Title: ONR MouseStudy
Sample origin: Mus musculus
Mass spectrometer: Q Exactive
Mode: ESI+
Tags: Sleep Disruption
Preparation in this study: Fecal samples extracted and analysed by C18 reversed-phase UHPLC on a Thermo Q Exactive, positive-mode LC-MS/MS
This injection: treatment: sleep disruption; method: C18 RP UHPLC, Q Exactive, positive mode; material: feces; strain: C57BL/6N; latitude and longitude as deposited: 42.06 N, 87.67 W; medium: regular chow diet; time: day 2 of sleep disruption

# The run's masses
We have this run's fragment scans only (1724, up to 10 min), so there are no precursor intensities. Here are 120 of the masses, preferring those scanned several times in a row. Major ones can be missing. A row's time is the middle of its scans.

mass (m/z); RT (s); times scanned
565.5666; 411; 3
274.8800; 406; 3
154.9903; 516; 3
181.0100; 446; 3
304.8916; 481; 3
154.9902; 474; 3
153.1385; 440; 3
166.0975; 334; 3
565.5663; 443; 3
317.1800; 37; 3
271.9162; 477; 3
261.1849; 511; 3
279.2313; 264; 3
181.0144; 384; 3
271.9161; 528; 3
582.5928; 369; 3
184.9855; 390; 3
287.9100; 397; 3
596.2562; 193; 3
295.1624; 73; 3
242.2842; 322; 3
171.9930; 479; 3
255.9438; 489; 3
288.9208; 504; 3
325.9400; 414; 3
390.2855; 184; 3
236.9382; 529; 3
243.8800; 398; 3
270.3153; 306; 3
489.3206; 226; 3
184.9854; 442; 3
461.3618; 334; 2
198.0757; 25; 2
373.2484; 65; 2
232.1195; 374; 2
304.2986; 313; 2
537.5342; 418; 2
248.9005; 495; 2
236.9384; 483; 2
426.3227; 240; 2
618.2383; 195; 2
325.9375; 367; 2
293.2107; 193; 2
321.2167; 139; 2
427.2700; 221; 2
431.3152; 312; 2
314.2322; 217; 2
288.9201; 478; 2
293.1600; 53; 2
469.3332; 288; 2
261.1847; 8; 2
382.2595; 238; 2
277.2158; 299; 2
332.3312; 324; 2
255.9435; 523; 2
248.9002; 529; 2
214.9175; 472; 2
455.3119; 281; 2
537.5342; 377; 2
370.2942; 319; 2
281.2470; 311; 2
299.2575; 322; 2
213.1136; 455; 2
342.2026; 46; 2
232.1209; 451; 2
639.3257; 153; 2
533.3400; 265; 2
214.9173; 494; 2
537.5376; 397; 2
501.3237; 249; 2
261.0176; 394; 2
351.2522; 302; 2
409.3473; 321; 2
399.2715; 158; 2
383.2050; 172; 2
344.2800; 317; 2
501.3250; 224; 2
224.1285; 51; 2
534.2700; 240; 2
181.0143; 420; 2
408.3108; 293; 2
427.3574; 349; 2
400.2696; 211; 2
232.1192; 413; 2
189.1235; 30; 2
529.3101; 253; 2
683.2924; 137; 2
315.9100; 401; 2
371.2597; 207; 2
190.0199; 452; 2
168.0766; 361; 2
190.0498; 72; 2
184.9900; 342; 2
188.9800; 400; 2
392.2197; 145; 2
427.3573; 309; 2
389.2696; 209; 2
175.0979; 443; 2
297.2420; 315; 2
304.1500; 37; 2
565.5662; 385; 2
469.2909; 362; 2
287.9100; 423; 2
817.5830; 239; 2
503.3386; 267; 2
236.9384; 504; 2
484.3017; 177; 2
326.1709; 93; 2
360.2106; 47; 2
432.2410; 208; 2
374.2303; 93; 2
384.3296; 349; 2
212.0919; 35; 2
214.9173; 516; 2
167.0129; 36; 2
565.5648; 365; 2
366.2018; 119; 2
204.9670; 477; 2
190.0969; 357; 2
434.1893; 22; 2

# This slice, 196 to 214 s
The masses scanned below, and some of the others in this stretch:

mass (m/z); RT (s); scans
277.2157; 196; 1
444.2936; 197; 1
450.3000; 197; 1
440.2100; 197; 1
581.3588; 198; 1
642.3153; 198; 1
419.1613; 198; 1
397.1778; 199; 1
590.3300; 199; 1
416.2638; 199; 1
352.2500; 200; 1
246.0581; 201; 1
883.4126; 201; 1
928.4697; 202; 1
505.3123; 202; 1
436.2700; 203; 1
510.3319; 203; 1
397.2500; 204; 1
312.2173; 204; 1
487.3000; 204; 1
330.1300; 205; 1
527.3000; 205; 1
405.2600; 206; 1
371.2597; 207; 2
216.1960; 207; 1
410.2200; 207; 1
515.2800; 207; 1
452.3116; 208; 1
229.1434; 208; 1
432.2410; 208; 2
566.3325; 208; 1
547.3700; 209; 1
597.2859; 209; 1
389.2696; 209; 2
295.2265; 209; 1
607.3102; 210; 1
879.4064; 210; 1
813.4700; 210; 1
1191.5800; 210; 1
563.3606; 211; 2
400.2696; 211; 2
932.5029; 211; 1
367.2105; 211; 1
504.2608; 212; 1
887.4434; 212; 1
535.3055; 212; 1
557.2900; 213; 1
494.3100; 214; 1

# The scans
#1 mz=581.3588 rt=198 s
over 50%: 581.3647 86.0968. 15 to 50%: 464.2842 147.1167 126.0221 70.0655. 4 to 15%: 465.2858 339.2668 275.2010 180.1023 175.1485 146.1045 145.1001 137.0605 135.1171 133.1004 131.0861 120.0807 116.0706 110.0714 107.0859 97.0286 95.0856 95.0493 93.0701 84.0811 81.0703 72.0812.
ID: Small ions: 147.1167 C11H15+, 137.0605 C8H9O2+, 135.1171 C10H15+, 133.1004 C10H13+, 131.0861 C10H11+, 120.0807 C8H10N+, 116.0706 C5H10NO2+, 107.0859 C8H11+, 95.0856 C7H11+, 93.0701 C7H9+, 86.0968 C5H12N+, 84.0811 C5H10N+, 81.0703 C6H9+, 72.0812 C4H10N+, 70.0655 C4H8N+. Commonly read as 120.0807 (phenylalanine immonium), 86.0968 (leucine or isoleucine immonium), 84.0811 (lysine or pipecolate immonium), though other structures fit. Tentative formulas, best first: C34H49N2O6+, score 0.10. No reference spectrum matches.

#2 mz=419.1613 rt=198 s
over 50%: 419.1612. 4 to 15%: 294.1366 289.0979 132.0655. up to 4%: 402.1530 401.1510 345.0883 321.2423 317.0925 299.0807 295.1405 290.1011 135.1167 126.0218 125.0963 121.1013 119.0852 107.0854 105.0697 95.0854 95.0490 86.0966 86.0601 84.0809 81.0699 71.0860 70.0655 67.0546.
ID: C19H28N2NaO5S+; most likely C19H28N2O5S as [M+Na]+. No structure assigned. This ion alone may not settle the call.
Annotated peaks:
67.0546 C5H7+
70.0655 C4H8N+
71.0860 C5H11+
81.0699 C6H9+
84.0809 C5H10N+
86.0601 C4H8NO+
86.0966 C5H12N+
95.0490 C6H7O+
95.0854 C7H11+
105.0697 C8H9+
107.0854 C8H11+
119.0852 C9H11+
121.1013 C9H13+
125.0963 C8H13O+
126.0218 C2H8NO3S+
132.0655 C5H10NO3+
135.1167 C10H15+
289.0979 C13H18N2NaO2S+ loss of C6H10O3
294.1366 C12H24NO5S+ loss of C7H4NNa
317.0925 C14H18N2NaO3S+ loss of C5H10O2
345.0883 C15H18N2NaO4S+ loss of C4H10O
401.1510 C19H26N2NaO4S+ loss of H2O
419.1612 C19H28N2NaO5S+ (precursor)

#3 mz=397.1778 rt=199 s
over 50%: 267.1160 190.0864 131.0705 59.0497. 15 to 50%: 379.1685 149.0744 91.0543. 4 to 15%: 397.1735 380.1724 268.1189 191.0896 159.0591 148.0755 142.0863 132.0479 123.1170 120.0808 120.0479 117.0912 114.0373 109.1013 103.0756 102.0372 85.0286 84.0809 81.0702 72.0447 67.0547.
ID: Elutes with scan 2, and the two masses fit one molecule, C19H28N2O5S, as [M+Na]+ there and [M+H]+ here. The ion is then C19H29N2O5S+.
Structure candidates for C19H28N2O5S [M+H]+, most likely first:
CC(C)(CO)C(O)C(=O)NCCC(=O)NCCSC(=O)Cc1ccccc1 (in silico) (0.21)
something else (0.79)
Annotated peaks:
59.0497 C3H7O+
67.0547 C5H7+
72.0447 C3H6NO+
81.0702 C6H9+
84.0809 C5H10N+
85.0286 C4H5O2+
91.0543 C7H7+
102.0372 C4H8NS+
103.0756 C5H11O2+
109.1013 C8H13+
114.0373 C5H8NS+
117.0912 C6H13O2+
120.0479 C4H10NOS+
120.0808 C8H10N+
123.1170 C9H15+
131.0705 C6H11O3+
132.0479 C5H10NOS+
142.0863 C7H12NO2+
148.0755 C9H10NO+
149.0744 C5H13N2OS+
159.0591 C6H11N2OS+
190.0864 C11H12NO2+
267.1160 C13H19N2O2S+ loss of C6H10O3
379.1685 C19H27N2O4S+ loss of H2O

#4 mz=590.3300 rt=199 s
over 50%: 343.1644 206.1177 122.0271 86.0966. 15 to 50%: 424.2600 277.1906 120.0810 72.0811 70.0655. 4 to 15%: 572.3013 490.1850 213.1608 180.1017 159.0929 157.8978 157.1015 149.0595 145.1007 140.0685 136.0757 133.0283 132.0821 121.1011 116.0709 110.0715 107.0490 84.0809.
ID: Small ions: 157.1015 C12H13+, 145.1007 C11H13+, 121.1011 C9H13+, 120.0810 C8H10N+, 116.0709 C5H10NO2+, 86.0966 C5H12N+, 84.0809 C5H10N+, 72.0811 C4H10N+, 70.0655 C4H8N+. Commonly read as 120.0810 (phenylalanine immonium), 86.0966 (leucine or isoleucine immonium), 70.0655 (proline immonium), though other structures fit. No formula scored well. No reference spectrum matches.

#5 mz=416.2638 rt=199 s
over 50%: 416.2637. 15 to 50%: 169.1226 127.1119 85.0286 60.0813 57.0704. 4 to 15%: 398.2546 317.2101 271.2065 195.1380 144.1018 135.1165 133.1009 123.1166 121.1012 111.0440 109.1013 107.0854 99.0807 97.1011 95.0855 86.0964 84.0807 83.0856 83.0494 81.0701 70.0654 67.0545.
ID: Ion C21H38NO7+; neutral C21H37NO7, RDBE 4; structure open.
Annotated peaks:
57.0704 C4H9+
60.0813 C3H10N+
67.0545 C5H7+
70.0654 C4H8N+
81.0701 C6H9+
83.0494 C5H7O+
83.0856 C6H11+
84.0807 C5H10N+
85.0286 C4H5O2+
86.0964 C5H12N+
95.0855 C7H11+
97.1011 C7H13+
99.0807 C6H11O+
107.0854 C8H11+
109.1013 C8H13+
111.0440 C6H7O2+
121.1012 C9H13+
123.1166 C9H15+
127.1119 C8H15O+
133.1009 C10H13+
135.1165 C10H15+
144.1018 C7H14NO2+
169.1226 C10H17O2+
195.1380 C12H19O2+
271.2065 C19H27O+
317.2101 C20H29O3+
398.2546 C21H36NO6+ loss of H2O
416.2637 C21H38NO7+ (precursor)

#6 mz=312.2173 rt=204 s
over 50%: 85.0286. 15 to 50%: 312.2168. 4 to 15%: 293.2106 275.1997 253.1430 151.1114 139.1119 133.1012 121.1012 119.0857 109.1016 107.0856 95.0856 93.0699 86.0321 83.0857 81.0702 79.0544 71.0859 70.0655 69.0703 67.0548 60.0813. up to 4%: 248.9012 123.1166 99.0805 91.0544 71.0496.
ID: acylcarnitine; CAR 10:2; C17H29NO4; [M+H]+.
Annotated peaks:
60.0813 C3H10N+
67.0548 C5H7+
69.0703 C5H9+
70.0655 C4H8N+
71.0859 C5H11+
79.0544 C6H7+
81.0702 C6H9+
83.0857 C6H11+
85.0286 C4H5O2+
93.0699 C7H9+
95.0856 C7H11+
107.0856 C8H11+
109.1016 C8H13+
119.0857 C9H11+ loss of C8H19NO4
121.1012 C9H13+ loss of C8H17NO4
133.1012 C10H13+ loss of C7H17NO4
139.1119 C9H15O+ loss of C8H15NO3
151.1114 C10H15O+ loss of C7H15NO3
253.1430 C14H21O4+ loss of C3H9N
312.2168 C17H30NO4+ (precursor)

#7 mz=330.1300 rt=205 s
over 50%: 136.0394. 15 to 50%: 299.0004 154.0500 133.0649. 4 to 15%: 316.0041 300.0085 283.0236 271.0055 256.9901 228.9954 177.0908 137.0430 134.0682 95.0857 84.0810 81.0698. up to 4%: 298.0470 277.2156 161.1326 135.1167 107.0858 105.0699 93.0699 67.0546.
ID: Small ions: 95.0857 C7H11+, 81.0698 C6H9+. No formula scored well. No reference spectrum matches.

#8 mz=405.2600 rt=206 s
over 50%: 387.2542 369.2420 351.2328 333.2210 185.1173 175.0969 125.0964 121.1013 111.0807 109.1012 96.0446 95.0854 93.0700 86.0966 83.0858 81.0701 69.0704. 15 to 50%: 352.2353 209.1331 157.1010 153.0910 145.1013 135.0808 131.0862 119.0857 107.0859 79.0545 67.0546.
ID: Small ions: 157.1010 C12H13+, 145.1013 C11H13+, 135.0808 C9H11O+, 131.0862 C10H11+, 125.0964 C8H13O+, 121.1013 C9H13+, 119.0857 C9H11+, 111.0807 C7H11O+, 109.1012 C8H13+, 107.0859 C8H11+, 95.0854 C7H11+, 93.0700 C7H9+, 86.0966 C5H12N+, 83.0858 C6H11+, 81.0701 C6H9+, 79.0545 C6H7+, 69.0704 C5H9+, 67.0546 C5H7+. Commonly read as 86.0966 (leucine or isoleucine immonium), though other structures fit. No formula scored well. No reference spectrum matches.

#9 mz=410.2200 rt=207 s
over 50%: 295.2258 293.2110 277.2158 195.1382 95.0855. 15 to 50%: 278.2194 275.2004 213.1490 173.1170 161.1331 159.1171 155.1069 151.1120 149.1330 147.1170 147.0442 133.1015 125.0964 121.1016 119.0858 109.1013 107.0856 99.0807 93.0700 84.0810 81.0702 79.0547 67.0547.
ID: Small ions: 161.1331 C12H17+, 159.1171 C12H15+, 149.1330 C11H17+, 147.1170 C11H15+, 133.1015 C10H13+, 125.0964 C8H13O+, 121.1016 C9H13+, 119.0858 C9H11+, 109.1013 C8H13+, 107.0856 C8H11+, 99.0807 C6H11O+, 95.0855 C7H11+, 93.0700 C7H9+, 84.0810 C5H10N+, 81.0702 C6H9+, 79.0547 C6H7+, 67.0547 C5H7+. Commonly read as 84.0810 (lysine or pipecolate immonium), though other structures fit. No formula scored well. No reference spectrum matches.

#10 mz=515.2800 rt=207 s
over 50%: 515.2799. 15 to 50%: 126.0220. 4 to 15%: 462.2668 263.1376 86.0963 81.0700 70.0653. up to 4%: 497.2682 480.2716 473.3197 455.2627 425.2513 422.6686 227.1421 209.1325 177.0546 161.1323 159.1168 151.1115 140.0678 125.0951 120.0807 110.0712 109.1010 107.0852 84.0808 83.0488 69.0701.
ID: Neutral losses: H2O to 497.2682. Small ions: 161.1323 C12H17+, 159.1168 C12H15+, 120.0807 C8H10N+, 110.0712 C5H8N3+, 109.1010 C8H13+, 107.0852 C8H11+, 86.0963 C5H12N+, 84.0808 C5H10N+, 81.0700 C6H9+, 70.0653 C4H8N+, 69.0701 C5H9+. Commonly read as 120.0807 (phenylalanine immonium), 110.0712 (histidine immonium), 86.0963 (leucine or isoleucine immonium), though other structures fit. No formula scored well. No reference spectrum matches.

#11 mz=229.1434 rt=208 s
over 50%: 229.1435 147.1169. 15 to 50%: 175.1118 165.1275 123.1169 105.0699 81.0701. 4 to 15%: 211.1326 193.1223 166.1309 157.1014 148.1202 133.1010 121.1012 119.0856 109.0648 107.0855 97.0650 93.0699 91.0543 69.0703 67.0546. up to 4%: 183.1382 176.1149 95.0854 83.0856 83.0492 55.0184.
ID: Likely the lipid FA 12:2;O2 (C12H20O4, [M+H]+).
Annotated peaks:
67.0546 C5H7+ loss of C7H14O4
69.0703 C5H9+ loss of C7H12O4
81.0701 C6H9+ loss of C6H12O4
91.0543 C7H7+
93.0699 C7H9+ loss of C5H12O4
97.0650 C6H9O+ loss of C6H12O3
105.0699 C8H9+
107.0855 C8H11+ loss of C4H10O4
109.0648 C7H9O+ loss of C5H12O3
119.0856 C9H11+
121.1012 C9H13+ loss of C3H8O4
123.1169 C9H15+ loss of C3H6O4
133.1010 C10H13+
147.1169 C11H15+
157.1014 C12H13+
165.1275 C11H17O+ loss of CH2O2 + H2O
175.1118 C12H15O+ loss of 3 H2O
193.1223 C12H17O2+ loss of 2 H2O
211.1326 C12H19O3+ loss of H2O
229.1435 C12H21O4+ (precursor)

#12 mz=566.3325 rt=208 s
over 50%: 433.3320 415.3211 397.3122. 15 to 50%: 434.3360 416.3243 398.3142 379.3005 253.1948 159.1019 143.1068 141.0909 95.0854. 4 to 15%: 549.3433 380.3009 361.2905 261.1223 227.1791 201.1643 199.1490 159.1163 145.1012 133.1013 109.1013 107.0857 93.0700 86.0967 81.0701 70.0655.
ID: Best ion formula, uncertain: C27H52NO9S+.

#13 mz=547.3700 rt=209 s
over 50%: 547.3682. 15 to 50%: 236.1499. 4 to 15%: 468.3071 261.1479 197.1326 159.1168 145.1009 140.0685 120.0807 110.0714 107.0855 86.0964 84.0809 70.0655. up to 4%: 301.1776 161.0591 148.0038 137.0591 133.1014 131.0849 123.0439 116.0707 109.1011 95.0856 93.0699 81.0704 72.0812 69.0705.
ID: Small ions: 159.1168 C12H15+, 145.1009 C11H13+, 133.1014 C10H13+, 131.0849 C10H11+, 120.0807 C8H10N+, 116.0707 C5H10NO2+, 109.1011 C8H13+, 107.0855 C8H11+, 95.0856 C7H11+, 93.0699 C7H9+, 86.0964 C5H12N+, 84.0809 C5H10N+, 81.0704 C6H9+, 72.0812 C4H10N+, 70.0655 C4H8N+, 69.0705 C5H9+. Commonly read as 120.0807 (phenylalanine immonium), 86.0964 (leucine or isoleucine immonium), 84.0809 (lysine or pipecolate immonium), though other structures fit. No formula scored well. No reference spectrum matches.

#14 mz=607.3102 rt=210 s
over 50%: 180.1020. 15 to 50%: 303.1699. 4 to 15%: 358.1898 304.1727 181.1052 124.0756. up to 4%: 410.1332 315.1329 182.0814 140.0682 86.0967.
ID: C33H43N4O7+; most likely C33H42N4O7 as [M+H]+. No structure assigned.
Annotated peaks:
124.0756 C7H10NO+
180.1020 C10H14NO2+
303.1699 C17H23N2O3+

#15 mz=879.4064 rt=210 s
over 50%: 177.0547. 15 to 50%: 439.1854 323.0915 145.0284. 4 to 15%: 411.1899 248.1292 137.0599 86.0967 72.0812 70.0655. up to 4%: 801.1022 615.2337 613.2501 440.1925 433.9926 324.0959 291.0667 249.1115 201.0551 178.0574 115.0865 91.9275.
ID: Small ions: 86.0967 C5H12N+, 72.0812 C4H10N+, 70.0655 C4H8N+. No formula scored well. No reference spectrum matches.

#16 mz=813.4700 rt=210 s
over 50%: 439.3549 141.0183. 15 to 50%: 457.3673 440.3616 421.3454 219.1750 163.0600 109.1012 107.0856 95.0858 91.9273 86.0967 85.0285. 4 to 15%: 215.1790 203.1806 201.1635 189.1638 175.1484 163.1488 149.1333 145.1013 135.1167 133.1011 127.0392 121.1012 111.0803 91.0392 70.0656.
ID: Small ions: 163.1488 C12H19+, 149.1333 C11H17+, 145.1013 C11H13+, 135.1167 C10H15+, 133.1011 C10H13+, 127.0392 C6H7O3+, 121.1012 C9H13+, 109.1012 C8H13+, 107.0856 C8H11+, 95.0858 C7H11+, 91.0392 C3H7O3+, 86.0967 C5H12N+, 85.0285 C4H5O2+, 70.0656 C4H8N+. Commonly read as 86.0967 (leucine or isoleucine immonium), though other structures fit. No formula scored well. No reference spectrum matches.

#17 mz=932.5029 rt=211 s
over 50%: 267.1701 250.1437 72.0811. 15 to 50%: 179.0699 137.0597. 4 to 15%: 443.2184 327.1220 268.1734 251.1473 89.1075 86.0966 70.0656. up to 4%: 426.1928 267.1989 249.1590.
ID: Small ions: 89.1075 C4H13N2+, 86.0966 C5H12N+, 72.0811 C4H10N+, 70.0656 C4H8N+. No formula scored well. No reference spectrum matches.

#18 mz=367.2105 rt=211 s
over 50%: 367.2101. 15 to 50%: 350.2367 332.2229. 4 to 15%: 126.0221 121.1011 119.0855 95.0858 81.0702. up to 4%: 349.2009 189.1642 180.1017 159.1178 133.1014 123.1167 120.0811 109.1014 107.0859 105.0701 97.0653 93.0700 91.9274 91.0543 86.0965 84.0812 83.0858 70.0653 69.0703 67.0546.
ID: Neutral losses: H2O to 349.2009. Small ions: 159.1178 C12H15+, 133.1014 C10H13+, 123.1167 C9H15+, 121.1011 C9H13+, 120.0811 C8H10N+, 119.0855 C9H11+, 109.1014 C8H13+, 107.0859 C8H11+, 105.0701 C8H9+, 97.0653 C6H9O+, 95.0858 C7H11+, 93.0700 C7H9+, 91.0543 C7H7+, 86.0965 C5H12N+, 84.0812 C5H10N+, 83.0858 C6H11+, 81.0702 C6H9+, 70.0653 C4H8N+, 69.0703 C5H9+, 67.0546 C5H7+. Commonly read as 120.0811 (phenylalanine immonium), 91.0543 (benzyl or tropylium), 86.0965 (leucine or isoleucine immonium), though other structures fit. No formula scored well. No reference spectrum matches.

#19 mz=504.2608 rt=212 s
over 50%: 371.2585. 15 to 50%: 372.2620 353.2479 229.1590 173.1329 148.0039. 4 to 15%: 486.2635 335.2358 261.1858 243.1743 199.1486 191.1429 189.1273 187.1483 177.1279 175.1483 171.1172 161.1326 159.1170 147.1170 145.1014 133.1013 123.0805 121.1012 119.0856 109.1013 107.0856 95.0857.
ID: Composition C24H42NO8S+; not identified further. Likely class: Steroids and steroid derivatives.
Annotated peaks:
95.0857 C7H11+
107.0856 C8H11+
109.1013 C8H13+
119.0856 C9H11+
121.1012 C9H13+
123.0805 C8H11O+
133.1013 C10H13+
145.1014 C11H13+
147.1170 C11H15+
159.1170 C12H15+
161.1326 C12H17+
171.1172 C13H15+
173.1329 C13H17+
175.1483 C13H19+
177.1279 C12H17O+
187.1483 C14H19+
189.1273 C13H17O+
191.1429 C13H19O+
199.1486 C15H19+
229.1590 C16H21O+
243.1743 C17H23O+
261.1858 C17H25O2+

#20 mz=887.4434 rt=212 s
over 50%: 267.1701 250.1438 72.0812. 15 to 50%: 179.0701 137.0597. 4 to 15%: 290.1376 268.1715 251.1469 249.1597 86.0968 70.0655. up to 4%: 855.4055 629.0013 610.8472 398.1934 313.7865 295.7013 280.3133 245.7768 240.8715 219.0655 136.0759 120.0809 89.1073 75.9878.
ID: Small ions: 72.0812 C4H10N+, 70.0655 C4H8N+. No formula scored well. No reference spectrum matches.

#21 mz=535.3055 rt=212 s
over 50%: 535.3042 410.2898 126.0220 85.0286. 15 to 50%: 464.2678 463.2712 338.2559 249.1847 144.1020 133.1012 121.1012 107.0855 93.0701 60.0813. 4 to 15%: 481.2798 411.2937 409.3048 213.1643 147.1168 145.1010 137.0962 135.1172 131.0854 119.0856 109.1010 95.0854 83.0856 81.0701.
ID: C25H47N2O8S+; most likely C25H46N2O8S as [M+H]+. No structure assigned. This scan alone may not settle the call.
Structure candidates for C25H46N2O8S [M+H]+, most likely first:
C[N+](C)(C)CC(CC(=O)[O-])OC(=O)CCCCCCCC=CCCCCCC(=O)NCCS(=O)(=O)O (in silico) (0.13)
something else (0.87)
Annotated peaks:
60.0813 C3H10N+
81.0701 C6H9+
83.0856 C6H11+
85.0286 C4H5O2+
93.0701 C7H9+
95.0854 C7H11+
107.0855 C8H11+
109.1010 C8H13+
119.0856 C9H11+
121.1012 C9H13+
126.0220 C2H8NO3S+
131.0854 C10H11+
133.1012 C10H13+
135.1172 C10H15+
137.0962 C9H13O+
144.1020 C7H14NO2+
145.1010 C11H13+
147.1168 C11H15+
213.1643 C16H21+
249.1847 C16H25O2+
409.3048 C23H41N2O4+ loss of C2H6O4S
410.2898 C23H40NO5+ loss of C2H7NO3S
463.2712 C23H43O7S+ loss of C2H4N2O
464.2678 C22H42NO7S+ loss of C3H5NO
535.3042 C25H47N2O8S+ (precursor)

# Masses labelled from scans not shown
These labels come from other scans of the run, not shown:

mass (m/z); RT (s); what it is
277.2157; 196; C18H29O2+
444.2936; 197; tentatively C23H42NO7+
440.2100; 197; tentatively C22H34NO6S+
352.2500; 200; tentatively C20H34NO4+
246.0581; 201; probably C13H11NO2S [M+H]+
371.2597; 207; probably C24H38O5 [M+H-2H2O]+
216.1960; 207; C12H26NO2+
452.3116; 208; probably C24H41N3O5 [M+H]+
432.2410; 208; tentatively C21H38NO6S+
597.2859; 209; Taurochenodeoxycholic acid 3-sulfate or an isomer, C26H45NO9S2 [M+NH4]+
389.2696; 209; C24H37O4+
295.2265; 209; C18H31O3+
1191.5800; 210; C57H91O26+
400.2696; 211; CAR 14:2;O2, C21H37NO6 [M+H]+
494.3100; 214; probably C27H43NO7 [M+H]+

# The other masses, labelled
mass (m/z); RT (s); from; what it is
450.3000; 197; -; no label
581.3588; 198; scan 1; no label
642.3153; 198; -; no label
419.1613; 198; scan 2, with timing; probably [M+Na]+ of the molecule that gives 397.1778 (C19H28N2O5S)
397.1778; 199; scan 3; probably C19H28N2O5S [M+H]+
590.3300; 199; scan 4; no label
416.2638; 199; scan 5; C21H38NO7+
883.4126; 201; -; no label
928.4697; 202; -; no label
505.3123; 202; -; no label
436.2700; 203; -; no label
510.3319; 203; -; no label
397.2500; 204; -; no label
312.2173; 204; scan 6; CAR 10:2, C17H29NO4 [M+H]+
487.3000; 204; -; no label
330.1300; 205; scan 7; no label
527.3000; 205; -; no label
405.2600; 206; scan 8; no label
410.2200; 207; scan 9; no label
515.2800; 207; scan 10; no label
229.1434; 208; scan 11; likely FA 12:2;O2, C12H20O4 [M+H]+
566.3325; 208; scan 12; tentatively C27H52NO9S+
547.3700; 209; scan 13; no label
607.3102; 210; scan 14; probably C33H42N4O7 [M+H]+
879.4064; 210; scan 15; no label
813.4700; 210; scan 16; no label
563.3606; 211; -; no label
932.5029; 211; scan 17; no label
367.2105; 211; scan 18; no label
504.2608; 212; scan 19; C24H42NO8S+
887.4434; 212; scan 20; no label
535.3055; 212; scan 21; probably C25H46N2O8S [M+H]+
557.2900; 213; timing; probably [M+Na]+ of the molecule that gives 535.3055 (C25H46N2O8S)

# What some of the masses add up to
- At 199 s, 2 masses probably come from one molecule, C19H28N2O5S: 397.1778 [M+H]+ and 419.1613 [M+Na]+.
- At 212 s, 2 masses probably come from one molecule, C25H46N2O8S: 535.3055 [M+H]+ and 557.2900 [M+Na]+.